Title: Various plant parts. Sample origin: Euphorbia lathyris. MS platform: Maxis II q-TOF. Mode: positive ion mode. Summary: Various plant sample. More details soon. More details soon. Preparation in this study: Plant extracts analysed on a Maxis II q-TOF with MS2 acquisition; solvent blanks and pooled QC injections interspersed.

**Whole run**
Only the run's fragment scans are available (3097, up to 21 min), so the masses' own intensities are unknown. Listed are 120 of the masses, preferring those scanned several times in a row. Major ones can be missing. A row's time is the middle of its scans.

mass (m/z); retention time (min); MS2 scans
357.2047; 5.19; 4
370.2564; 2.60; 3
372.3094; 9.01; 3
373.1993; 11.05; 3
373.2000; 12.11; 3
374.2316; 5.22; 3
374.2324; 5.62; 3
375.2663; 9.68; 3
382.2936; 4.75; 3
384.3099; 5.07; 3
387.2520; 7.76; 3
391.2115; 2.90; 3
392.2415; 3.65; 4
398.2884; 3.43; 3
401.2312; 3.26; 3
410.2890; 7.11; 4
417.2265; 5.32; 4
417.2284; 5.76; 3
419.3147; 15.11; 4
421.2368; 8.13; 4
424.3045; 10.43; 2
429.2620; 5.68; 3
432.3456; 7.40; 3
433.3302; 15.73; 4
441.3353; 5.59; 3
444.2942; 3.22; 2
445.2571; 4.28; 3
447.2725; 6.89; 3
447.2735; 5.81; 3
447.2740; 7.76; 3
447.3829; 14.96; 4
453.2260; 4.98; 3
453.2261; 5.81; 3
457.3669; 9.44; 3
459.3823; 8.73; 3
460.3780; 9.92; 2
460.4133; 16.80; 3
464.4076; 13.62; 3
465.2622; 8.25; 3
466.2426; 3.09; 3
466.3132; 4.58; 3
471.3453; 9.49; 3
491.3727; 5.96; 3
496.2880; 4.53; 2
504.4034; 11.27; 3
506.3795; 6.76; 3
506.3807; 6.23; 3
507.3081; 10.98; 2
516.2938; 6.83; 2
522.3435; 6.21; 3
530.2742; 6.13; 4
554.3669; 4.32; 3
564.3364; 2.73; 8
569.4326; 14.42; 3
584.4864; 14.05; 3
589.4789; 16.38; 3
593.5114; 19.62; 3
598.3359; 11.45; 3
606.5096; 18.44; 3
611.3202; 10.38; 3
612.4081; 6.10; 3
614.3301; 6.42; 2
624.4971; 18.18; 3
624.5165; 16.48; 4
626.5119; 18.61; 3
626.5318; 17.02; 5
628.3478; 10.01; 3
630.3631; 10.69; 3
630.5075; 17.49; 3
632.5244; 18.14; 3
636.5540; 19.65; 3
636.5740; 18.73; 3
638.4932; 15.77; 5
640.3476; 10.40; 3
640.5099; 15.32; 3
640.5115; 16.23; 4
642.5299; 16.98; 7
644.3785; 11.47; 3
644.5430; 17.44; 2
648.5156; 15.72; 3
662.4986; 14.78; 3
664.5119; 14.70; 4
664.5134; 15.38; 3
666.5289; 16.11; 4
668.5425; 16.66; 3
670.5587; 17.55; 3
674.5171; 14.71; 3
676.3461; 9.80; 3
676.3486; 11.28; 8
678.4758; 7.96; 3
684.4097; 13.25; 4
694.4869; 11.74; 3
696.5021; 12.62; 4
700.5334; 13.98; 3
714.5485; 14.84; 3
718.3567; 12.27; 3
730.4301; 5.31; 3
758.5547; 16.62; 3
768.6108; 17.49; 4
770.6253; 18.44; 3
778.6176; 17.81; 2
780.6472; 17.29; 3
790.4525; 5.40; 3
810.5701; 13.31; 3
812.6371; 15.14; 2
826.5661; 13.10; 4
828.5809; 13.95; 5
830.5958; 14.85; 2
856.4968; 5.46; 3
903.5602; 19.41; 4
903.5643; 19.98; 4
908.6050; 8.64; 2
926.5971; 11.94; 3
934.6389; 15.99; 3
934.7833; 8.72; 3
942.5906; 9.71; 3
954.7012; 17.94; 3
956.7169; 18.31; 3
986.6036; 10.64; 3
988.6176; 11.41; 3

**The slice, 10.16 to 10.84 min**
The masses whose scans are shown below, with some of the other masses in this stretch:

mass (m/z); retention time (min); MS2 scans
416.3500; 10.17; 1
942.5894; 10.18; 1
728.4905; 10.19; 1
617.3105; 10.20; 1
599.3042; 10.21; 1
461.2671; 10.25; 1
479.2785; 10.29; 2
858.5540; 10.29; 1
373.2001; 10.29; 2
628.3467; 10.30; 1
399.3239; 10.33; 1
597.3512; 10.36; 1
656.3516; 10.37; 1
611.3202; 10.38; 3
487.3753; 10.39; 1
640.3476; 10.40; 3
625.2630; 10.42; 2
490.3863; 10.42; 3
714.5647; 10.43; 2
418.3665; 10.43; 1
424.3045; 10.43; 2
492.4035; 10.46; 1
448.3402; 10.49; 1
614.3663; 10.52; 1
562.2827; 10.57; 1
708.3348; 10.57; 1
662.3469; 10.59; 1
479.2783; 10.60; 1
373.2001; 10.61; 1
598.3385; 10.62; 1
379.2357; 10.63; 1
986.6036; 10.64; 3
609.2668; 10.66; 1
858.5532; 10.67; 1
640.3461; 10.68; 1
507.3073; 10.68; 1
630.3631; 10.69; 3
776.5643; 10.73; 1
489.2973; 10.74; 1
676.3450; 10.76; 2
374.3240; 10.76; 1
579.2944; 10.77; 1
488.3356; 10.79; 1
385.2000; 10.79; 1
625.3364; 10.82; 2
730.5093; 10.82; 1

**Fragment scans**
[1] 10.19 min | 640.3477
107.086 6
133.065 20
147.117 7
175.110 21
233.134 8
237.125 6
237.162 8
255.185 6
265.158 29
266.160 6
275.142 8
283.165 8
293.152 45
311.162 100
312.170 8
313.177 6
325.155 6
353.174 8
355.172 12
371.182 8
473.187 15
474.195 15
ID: Best ion formula, uncertain: C36H50NO9+.
Peak formulas, by exact mass: 133.065 C9H9O+ | 175.110 C12H15O+ | 237.125 C17H17O+ | 237.162 C18H21+ | 265.158 C19H21O+ | 275.142 C20H19O+ | 293.152 C20H21O2+ | 311.162 C20H23O3+ | 313.177 C20H25O3+ | 325.155 C24H21O+ | 353.174 C22H25O4+ | 355.172 C18H27O7+ | 371.182 C22H27O5+

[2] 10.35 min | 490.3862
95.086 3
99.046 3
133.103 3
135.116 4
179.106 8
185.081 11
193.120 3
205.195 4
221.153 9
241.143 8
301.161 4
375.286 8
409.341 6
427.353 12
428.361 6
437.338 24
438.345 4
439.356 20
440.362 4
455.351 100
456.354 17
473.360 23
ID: Ion formula C30H52NO4+; adduct and structure open.
Peak formulas, by exact mass: 135.116 C10H15+ | 179.106 C11H15O2+ | 185.081 C9H13O4+ | 221.153 C14H21O2+ | 241.143 C13H21O4+ | 375.286 C24H39O3+ (loss of C6H13NO) | 427.353 C29H47O2+ (loss of CH5NO2) | 437.338 C30H45O2+ (loss of 2 H2O + NH3) | 455.351 C30H47O3+ (loss of H2O + NH3) | 473.360 C30H49O4+ (loss of NH3)

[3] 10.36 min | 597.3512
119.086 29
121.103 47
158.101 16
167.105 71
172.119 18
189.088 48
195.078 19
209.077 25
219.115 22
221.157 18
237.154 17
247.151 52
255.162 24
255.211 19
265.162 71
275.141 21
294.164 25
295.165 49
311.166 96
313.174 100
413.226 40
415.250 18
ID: Fragments with one fitting formula: 119.086 C9H11+.

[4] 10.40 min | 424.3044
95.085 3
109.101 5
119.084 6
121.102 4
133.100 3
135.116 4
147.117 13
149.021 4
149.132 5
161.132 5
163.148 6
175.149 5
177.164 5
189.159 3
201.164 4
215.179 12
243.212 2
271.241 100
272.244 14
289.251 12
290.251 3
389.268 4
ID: C24H42NO5+; most likely C24H38O5 as [M+NH4]+. No structure assigned.
Peak formulas, by exact mass: 109.101 C8H13+ | 119.084 C9H11+ | 147.117 C11H15+ | 163.148 C12H19+ | 215.179 C16H23+ | 271.241 C20H31+ (loss of C4H11NO5) | 289.251 C20H33O+ (loss of C4H9NO4) | 389.268 C24H37O4+ (loss of H2O + NH3)

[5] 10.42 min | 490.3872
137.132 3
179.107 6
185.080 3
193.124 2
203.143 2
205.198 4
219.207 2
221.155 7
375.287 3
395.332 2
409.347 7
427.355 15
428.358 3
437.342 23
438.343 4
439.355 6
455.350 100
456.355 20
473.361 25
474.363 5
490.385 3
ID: Ion formula C30H52NO4+; adduct and structure open.
Peak formulas, by exact mass: 427.355 C29H47O2+ (loss of CH5NO2) | 437.342 C30H45O2+ (loss of 2 H2O + NH3) | 455.350 C30H47O3+ (loss of H2O + NH3) | 473.361 C30H49O4+ (loss of NH3) | 490.385 C30H52NO4+ precursor

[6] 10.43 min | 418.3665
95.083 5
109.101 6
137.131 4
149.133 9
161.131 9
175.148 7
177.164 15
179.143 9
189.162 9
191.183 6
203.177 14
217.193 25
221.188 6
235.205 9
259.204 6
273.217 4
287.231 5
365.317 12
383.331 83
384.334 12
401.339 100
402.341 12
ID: Ion formula C27H48NO2+; adduct and structure open.
Peak formulas, by exact mass: 109.101 C8H13+ | 137.131 C10H17+ | 175.148 C13H19+ | 177.164 C13H21+ | 189.162 C14H21+ | 217.193 C16H25+ | 221.188 C15H25O+ (loss of C12H23NO) | 235.205 C16H27O+ (loss of C11H21NO) | 259.204 C18H27O+ (loss of C9H21NO) | 365.317 C27H41+ (loss of 2 H2O + NH3) | 383.331 C27H43O+ (loss of H2O + NH3) | 401.339 C27H45O2+ (loss of NH3)

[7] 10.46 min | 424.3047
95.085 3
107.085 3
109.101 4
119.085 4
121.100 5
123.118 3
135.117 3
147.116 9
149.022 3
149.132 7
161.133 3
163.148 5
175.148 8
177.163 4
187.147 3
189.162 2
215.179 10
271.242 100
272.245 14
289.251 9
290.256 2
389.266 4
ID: C24H42NO5+; most likely C24H38O5 as [M+NH4]+. No structure assigned.
Peak formulas, by exact mass: 109.101 C8H13+ | 147.116 C11H15+ | 163.148 C12H19+ | 175.148 C13H19+ | 215.179 C16H23+ | 271.242 C20H31+ (loss of C4H11NO5) | 289.251 C20H33O+ (loss of C4H9NO4)

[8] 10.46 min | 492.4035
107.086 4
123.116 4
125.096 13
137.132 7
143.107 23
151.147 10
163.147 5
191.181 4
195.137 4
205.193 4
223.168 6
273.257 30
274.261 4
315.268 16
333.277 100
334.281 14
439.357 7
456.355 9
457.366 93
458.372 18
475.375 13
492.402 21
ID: Ion formula C30H54NO4+; adduct and structure open.
Peak formulas, by exact mass: 107.086 C8H11+ | 125.096 C8H13O+ | 137.132 C10H17+ | 143.107 C8H15O2+ | 151.147 C11H19+ | 163.147 C12H19+ | 195.137 C12H19O2+ | 205.193 C15H25+ | 223.168 C14H23O2+ | 273.257 C20H33+ | 315.268 C22H35O+ (loss of C8H19NO3) | 333.277 C22H37O2+ (loss of C8H17NO2) | 439.357 C30H47O2+ (loss of 2 H2O + NH3) | 457.366 C30H49O3+ (loss of H2O + NH3) | 475.375 C30H51O4+ (loss of NH3) | 492.402 C30H54NO4+ precursor

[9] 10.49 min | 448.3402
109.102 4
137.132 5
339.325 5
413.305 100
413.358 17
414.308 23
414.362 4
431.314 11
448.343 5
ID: Best ion formula, uncertain: C27H46NO4+.
Peak formulas, by exact mass: 109.102 C8H13+ | 137.132 C10H17+ | 339.325 C22H43O2+ (loss of C5H3NO2) | 413.305 C27H41O3+ (loss of H2O + NH3) | 431.314 C27H43O4+ (loss of NH3) | 448.343 C27H46NO4+ precursor

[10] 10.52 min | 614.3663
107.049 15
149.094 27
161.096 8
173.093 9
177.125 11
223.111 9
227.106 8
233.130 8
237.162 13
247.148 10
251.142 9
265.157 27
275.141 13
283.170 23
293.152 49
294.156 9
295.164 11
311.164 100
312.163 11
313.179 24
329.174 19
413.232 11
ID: Best ion formula, uncertain: C35H52NO8+.
Peak formulas, by exact mass: 107.049 C7H7O+ | 149.094 C10H13O+ | 161.096 C11H13O+ | 177.125 C12H17O+ | 223.111 C16H15O+ | 227.106 C15H15O2+ | 233.130 C18H17+ | 237.162 C18H21+ | 247.148 C19H19+ | 251.142 C18H19O+ | 265.157 C19H21O+ | 275.141 C20H19O+ | 293.152 C20H21O2+ | 311.164 C20H23O3+ | 312.163 C12H26NO8+ | 313.179 C20H25O3+ | 329.174 C20H25O4+ | 413.232 C25H33O5+

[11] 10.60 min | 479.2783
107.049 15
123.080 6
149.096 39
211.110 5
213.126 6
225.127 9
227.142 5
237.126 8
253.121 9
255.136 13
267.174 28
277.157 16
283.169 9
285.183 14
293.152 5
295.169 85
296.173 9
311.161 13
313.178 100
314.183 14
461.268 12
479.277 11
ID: Ion formula C30H39O5+; adduct and structure open. Class: Prenol lipids.
Peak formulas, by exact mass: 107.049 C7H7O+ | 123.080 C8H11O+ | 149.096 C10H13O+ | 211.110 C15H15O+ | 213.126 C15H17O+ | 225.127 C16H17O+ | 227.142 C16H19O+ | 237.126 C17H17O+ | 253.121 C17H17O2+ | 255.136 C17H19O2+ | 267.174 C19H23O+ | 277.157 C20H21O+ | 283.169 C19H23O2+ (loss of C11H16O3) | 285.183 C19H25O2+ (loss of C11H14O3) | 293.152 C20H21O2+ (loss of C10H18O3) | 295.169 C20H23O2+ (loss of C10H16O3) | 311.161 C20H23O3+ (loss of C10H16O2) | 313.178 C20H25O3+ (loss of C10H14O2) | 461.268 C30H37O4+ (loss of H2O) | 479.277 C30H39O5+ precursor

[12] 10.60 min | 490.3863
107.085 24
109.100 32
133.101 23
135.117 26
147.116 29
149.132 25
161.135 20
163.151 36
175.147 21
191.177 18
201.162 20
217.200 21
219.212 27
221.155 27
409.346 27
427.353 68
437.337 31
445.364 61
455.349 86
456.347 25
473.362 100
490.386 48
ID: Best ion formula, uncertain: C30H52NO4+.
Peak formulas, by exact mass: 107.085 C8H11+ | 109.100 C8H13+ | 135.117 C10H15+ | 147.116 C11H15+ | 175.147 C13H19+ | 191.177 C14H23+ | 201.162 C15H21+ | 409.346 C29H45O+ | 427.353 C29H47O2+ (loss of CH5NO2) | 437.337 C30H45O2+ (loss of 2 H2O + NH3) | 445.364 C29H49O3+ (loss of CH3NO) | 455.349 C30H47O3+ (loss of H2O + NH3) | 456.347 C29H46NO3+ | 473.362 C30H49O4+ (loss of NH3) | 490.386 C30H52NO4+ precursor

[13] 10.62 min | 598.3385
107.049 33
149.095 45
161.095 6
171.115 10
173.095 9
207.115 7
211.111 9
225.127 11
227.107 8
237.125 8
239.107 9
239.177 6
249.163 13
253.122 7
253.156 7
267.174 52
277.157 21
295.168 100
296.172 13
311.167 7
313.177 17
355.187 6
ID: C34H48NO8+; most likely C34H44O8 as [M+NH4]+. No structure assigned. Class: Prenol lipids.
Peak formulas, by exact mass: 107.049 C7H7O+ | 149.095 C10H13O+ | 161.095 C11H13O+ | 171.115 C13H15+ | 173.095 C12H13O+ | 207.115 C16H15+ | 211.111 C15H15O+ | 225.127 C16H17O+ | 237.125 C17H17O+ | 239.107 C16H15O2+ | 239.177 C18H23+ | 249.163 C19H21+ | 253.122 C17H17O2+ | 253.156 C18H21O+ | 267.174 C19H23O+ | 277.157 C20H21O+ | 295.168 C20H23O2+ | 311.167 C13H27O8+ | 313.177 C20H25O3+ | 355.187 C22H27O4+

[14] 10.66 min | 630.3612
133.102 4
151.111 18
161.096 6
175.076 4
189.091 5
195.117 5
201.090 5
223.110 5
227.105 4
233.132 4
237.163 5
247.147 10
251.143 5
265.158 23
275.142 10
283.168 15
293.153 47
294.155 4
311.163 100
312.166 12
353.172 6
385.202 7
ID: C35H52NO9+; most likely C35H48O9 as [M+NH4]+. No structure assigned. Class: Prenol lipids.
Peak formulas, by exact mass: 151.111 C10H15O+ | 161.096 C11H13O+ | 201.090 C13H13O2+ | 223.110 C16H15O+ | 233.132 C18H17+ | 237.163 C18H21+ | 247.147 C19H19+ | 251.143 C18H19O+ | 265.158 C19H21O+ | 275.142 C20H19O+ | 283.168 C19H23O2+ | 293.153 C20H21O2+ | 311.163 C20H23O3+ | 353.172 C22H25O4+

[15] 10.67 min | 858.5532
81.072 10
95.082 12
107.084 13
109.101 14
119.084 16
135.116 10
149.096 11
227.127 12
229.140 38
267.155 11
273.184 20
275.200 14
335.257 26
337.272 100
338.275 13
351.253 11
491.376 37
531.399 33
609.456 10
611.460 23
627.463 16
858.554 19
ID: Fragments with one fitting formula: 135.116 C10H15+, 119.084 C9H11+, 109.101 C8H13+, 107.084 C8H11+.

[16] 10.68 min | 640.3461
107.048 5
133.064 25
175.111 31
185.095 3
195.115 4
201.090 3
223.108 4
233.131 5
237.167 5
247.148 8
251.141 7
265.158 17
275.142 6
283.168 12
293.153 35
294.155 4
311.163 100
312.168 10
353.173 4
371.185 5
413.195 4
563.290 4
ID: Best ion formula, uncertain: C36H50NO9+.
Peak formulas, by exact mass: 107.048 C7H7O+ | 133.064 C9H9O+ | 175.111 C12H15O+ | 195.115 C15H15+ | 233.131 C18H17+ | 237.167 C11H25O5+ | 247.148 C19H19+ | 251.141 C18H19O+ | 265.158 C19H21O+ | 275.142 C20H19O+ | 283.168 C19H23O2+ | 293.153 C20H21O2+ | 311.163 C20H23O3+ | 353.173 C22H25O4+ | 371.185 C22H27O5+ | 413.195 C24H29O6+

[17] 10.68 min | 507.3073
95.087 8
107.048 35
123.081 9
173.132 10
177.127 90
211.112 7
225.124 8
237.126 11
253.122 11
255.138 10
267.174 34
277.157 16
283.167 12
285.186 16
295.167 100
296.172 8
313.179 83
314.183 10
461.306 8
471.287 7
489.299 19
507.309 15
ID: Ion formula C32H43O5+; adduct and structure open.
Peak formulas, by exact mass: 107.048 C7H7O+ | 173.132 C13H17+ | 177.127 C12H17O+ | 237.126 C17H17O+ | 253.122 C17H17O2+ | 255.138 C17H19O2+ | 267.174 C19H23O+ | 277.157 C20H21O+ | 283.167 C19H23O2+ | 295.167 C20H23O2+ | 313.179 C20H25O3+ (loss of C12H18O2) | 471.287 C32H39O3+ (loss of 2 H2O) | 489.299 C32H41O4+ (loss of H2O) | 507.309 C32H43O5+ precursor

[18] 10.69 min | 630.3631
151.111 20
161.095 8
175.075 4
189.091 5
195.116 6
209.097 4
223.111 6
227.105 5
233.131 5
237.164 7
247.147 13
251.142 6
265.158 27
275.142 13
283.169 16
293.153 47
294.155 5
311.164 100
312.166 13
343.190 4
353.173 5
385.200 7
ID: C35H52NO9+; most likely C35H48O9 as [M+NH4]+. No structure assigned. Class: Prenol lipids.
Peak formulas, by exact mass: 151.111 C10H15O+ | 161.095 C11H13O+ | 175.075 C11H11O2+ | 189.091 C12H13O2+ | 195.116 C15H15+ | 223.111 C16H15O+ | 227.105 C15H15O2+ | 233.131 C18H17+ | 237.164 C18H21+ | 247.147 C19H19+ | 251.142 C18H19O+ | 265.158 C19H21O+ | 275.142 C20H19O+ | 283.169 C19H23O2+ | 293.153 C20H21O2+ | 311.164 C20H23O3+ | 343.190 C21H27O4+ | 353.173 C22H25O4+ | 385.200 C23H29O5+

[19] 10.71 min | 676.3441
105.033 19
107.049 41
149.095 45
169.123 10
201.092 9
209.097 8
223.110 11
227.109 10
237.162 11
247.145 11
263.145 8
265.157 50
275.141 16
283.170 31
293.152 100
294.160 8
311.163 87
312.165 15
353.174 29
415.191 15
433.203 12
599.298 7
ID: C39H50NO9+; most likely C39H46O9 as [M+NH4]+. No structure assigned.
Peak formulas, by exact mass: 105.033 C7H5O+ | 107.049 C7H7O+ | 149.095 C10H13O+ | 223.110 C16H15O+ | 237.162 C18H21+ | 265.157 C19H21O+ | 275.141 C20H19O+ | 293.152 C20H21O2+ | 311.163 C20H23O3+ | 353.174 C22H25O4+ | 415.191 C27H27O4+ | 599.298 C37H43O7+ (loss of C2H7NO2)

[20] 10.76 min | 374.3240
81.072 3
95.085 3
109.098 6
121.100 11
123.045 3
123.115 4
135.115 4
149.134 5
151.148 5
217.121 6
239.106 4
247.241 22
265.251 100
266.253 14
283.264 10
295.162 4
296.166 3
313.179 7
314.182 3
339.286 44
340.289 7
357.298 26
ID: Lipid MG 18:1 (C21H40O4, [M+NH4]+); chains and positions are not fixed.
Peak formulas, by exact mass: 151.148 C11H19+ | 247.241 C18H31+ | 265.251 C18H33O+ | 339.286 C21H39O3+ (loss of H2O + NH3) | 357.298 C21H41O4+ (loss of NH3)

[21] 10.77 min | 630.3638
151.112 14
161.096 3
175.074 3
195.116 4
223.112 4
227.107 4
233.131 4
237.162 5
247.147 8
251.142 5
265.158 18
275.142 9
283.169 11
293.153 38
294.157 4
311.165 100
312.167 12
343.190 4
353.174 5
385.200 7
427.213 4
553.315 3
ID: Ion formula C35H52NO9+; adduct and structure open. Class: Prenol lipids.
Peak formulas, by exact mass: 151.112 C10H15O+ | 223.112 C16H15O+ | 237.162 C18H21+ | 247.147 C19H19+ | 251.142 C18H19O+ | 265.158 C19H21O+ | 275.142 C20H19O+ | 283.169 C19H23O2+ | 293.153 C20H21O2+ | 311.165 C23H21N+• | 353.174 C22H25O4+ | 385.200 C23H29O5+

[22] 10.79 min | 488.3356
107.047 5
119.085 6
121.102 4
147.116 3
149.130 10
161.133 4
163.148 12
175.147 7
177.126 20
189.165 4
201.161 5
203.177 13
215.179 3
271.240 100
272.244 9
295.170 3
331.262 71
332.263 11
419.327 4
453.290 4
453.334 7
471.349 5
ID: Best ion formula, uncertain: C29H46NO5+.
Peak formulas, by exact mass: 119.085 C9H11+ | 163.148 C12H19+ | 175.147 C13H19+ | 177.126 C12H17O+ | 203.177 C15H23+ | 271.240 C20H31+ | 331.262 C22H35O2+ (loss of C7H11NO3)

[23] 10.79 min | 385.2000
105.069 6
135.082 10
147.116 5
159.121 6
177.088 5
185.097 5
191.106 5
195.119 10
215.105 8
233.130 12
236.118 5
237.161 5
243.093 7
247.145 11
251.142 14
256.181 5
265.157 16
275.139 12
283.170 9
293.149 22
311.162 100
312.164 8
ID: Best ion formula, uncertain: C23H29O5+.
Peak formulas, by exact mass: 105.069 C8H9+ | 147.116 C11H15+ | 191.106 C12H15O2+ (loss of C11H14O3) | 215.105 C14H15O2+ (loss of C9H14O3) | 233.130 C18H17+ (loss of C5H12O5) | 237.161 C18H21+ (loss of C5H8O5) | 251.142 C18H19O+ (loss of C5H10O4) | 265.157 C19H21O+ (loss of C4H8O4) | 311.162 C20H23O3+ (loss of C3H6O2)

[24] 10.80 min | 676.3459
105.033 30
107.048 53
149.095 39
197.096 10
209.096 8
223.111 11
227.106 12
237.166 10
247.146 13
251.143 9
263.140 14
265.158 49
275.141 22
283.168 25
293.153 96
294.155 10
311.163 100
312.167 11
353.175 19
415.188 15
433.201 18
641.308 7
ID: C39H50NO9+; most likely C39H46O9 as [M+NH4]+. No structure assigned. Class: Prenol lipids.
Peak formulas, by exact mass: 105.033 C7H5O+ | 107.048 C7H7O+ | 149.095 C10H13O+ | 209.096 C15H13O+ | 223.111 C16H15O+ | 227.106 C15H15O2+ | 247.146 C19H19+ | 251.143 C18H19O+ | 263.140 C19H19O+ | 265.158 C19H21O+ | 275.141 C20H19O+ | 283.168 C19H23O2+ | 293.153 C20H21O2+ | 311.163 C20H23O3+ | 415.188 C27H27O4+ | 433.201 C27H29O5+ | 641.308 C39H45O8+ (loss of H2O + NH3)

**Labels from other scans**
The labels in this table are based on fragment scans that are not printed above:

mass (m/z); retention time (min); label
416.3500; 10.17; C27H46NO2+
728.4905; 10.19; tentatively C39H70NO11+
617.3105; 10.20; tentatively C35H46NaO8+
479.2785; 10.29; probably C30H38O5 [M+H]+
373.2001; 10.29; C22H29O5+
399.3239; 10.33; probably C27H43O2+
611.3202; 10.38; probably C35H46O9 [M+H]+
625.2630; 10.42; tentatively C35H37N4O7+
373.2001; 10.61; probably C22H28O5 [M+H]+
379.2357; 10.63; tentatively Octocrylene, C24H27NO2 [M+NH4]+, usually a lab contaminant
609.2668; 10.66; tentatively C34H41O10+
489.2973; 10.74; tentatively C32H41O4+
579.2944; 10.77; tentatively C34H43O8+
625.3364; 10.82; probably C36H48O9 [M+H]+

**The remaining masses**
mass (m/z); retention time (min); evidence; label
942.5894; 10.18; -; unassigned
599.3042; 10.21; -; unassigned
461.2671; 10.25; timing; probably [M+H-H2O]+ of the molecule that gives 479.2785 (C30H38O5)
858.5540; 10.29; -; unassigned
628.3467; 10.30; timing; probably [M+NH4]+ of the molecule that gives 611.3202 (C35H46O9)
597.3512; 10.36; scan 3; unassigned
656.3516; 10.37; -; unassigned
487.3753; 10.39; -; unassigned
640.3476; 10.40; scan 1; tentatively C36H50NO9+
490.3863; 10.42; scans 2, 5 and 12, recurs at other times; C30H52NO4+ (perhaps background, or a peak's tail)
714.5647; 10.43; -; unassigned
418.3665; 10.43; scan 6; C27H48NO2+
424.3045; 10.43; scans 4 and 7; probably C24H38O5 [M+NH4]+
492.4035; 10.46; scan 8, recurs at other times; C30H54NO4+ (perhaps background, or a peak's tail)
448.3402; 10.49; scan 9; tentatively C27H46NO4+
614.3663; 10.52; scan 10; tentatively C35H52NO8+
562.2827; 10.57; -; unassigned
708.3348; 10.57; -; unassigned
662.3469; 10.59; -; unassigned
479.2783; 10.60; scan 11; C30H39O5+
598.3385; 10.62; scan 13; probably C34H44O8 [M+NH4]+
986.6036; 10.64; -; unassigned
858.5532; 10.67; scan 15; unassigned
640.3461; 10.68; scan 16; tentatively C36H50NO9+
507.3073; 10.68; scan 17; C32H43O5+
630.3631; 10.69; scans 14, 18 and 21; probably C35H48O9 [M+NH4]+
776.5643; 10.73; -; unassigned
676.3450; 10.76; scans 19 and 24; probably C39H46O9 [M+NH4]+
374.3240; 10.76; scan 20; MG 18:1, C21H40O4 [M+NH4]+
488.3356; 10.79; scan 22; tentatively C29H46NO5+
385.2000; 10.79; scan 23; tentatively C23H29O5+
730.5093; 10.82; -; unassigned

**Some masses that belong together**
- At 10.29 min, 2 masses probably come from one molecule, C30H38O5: 479.2785 [M+H]+ and 461.2671 [M+H-H2O]+.
- At 10.38 min, 2 masses probably come from one molecule, C35H46O9: 611.3202 [M+H]+ and 628.3467 [M+NH4]+.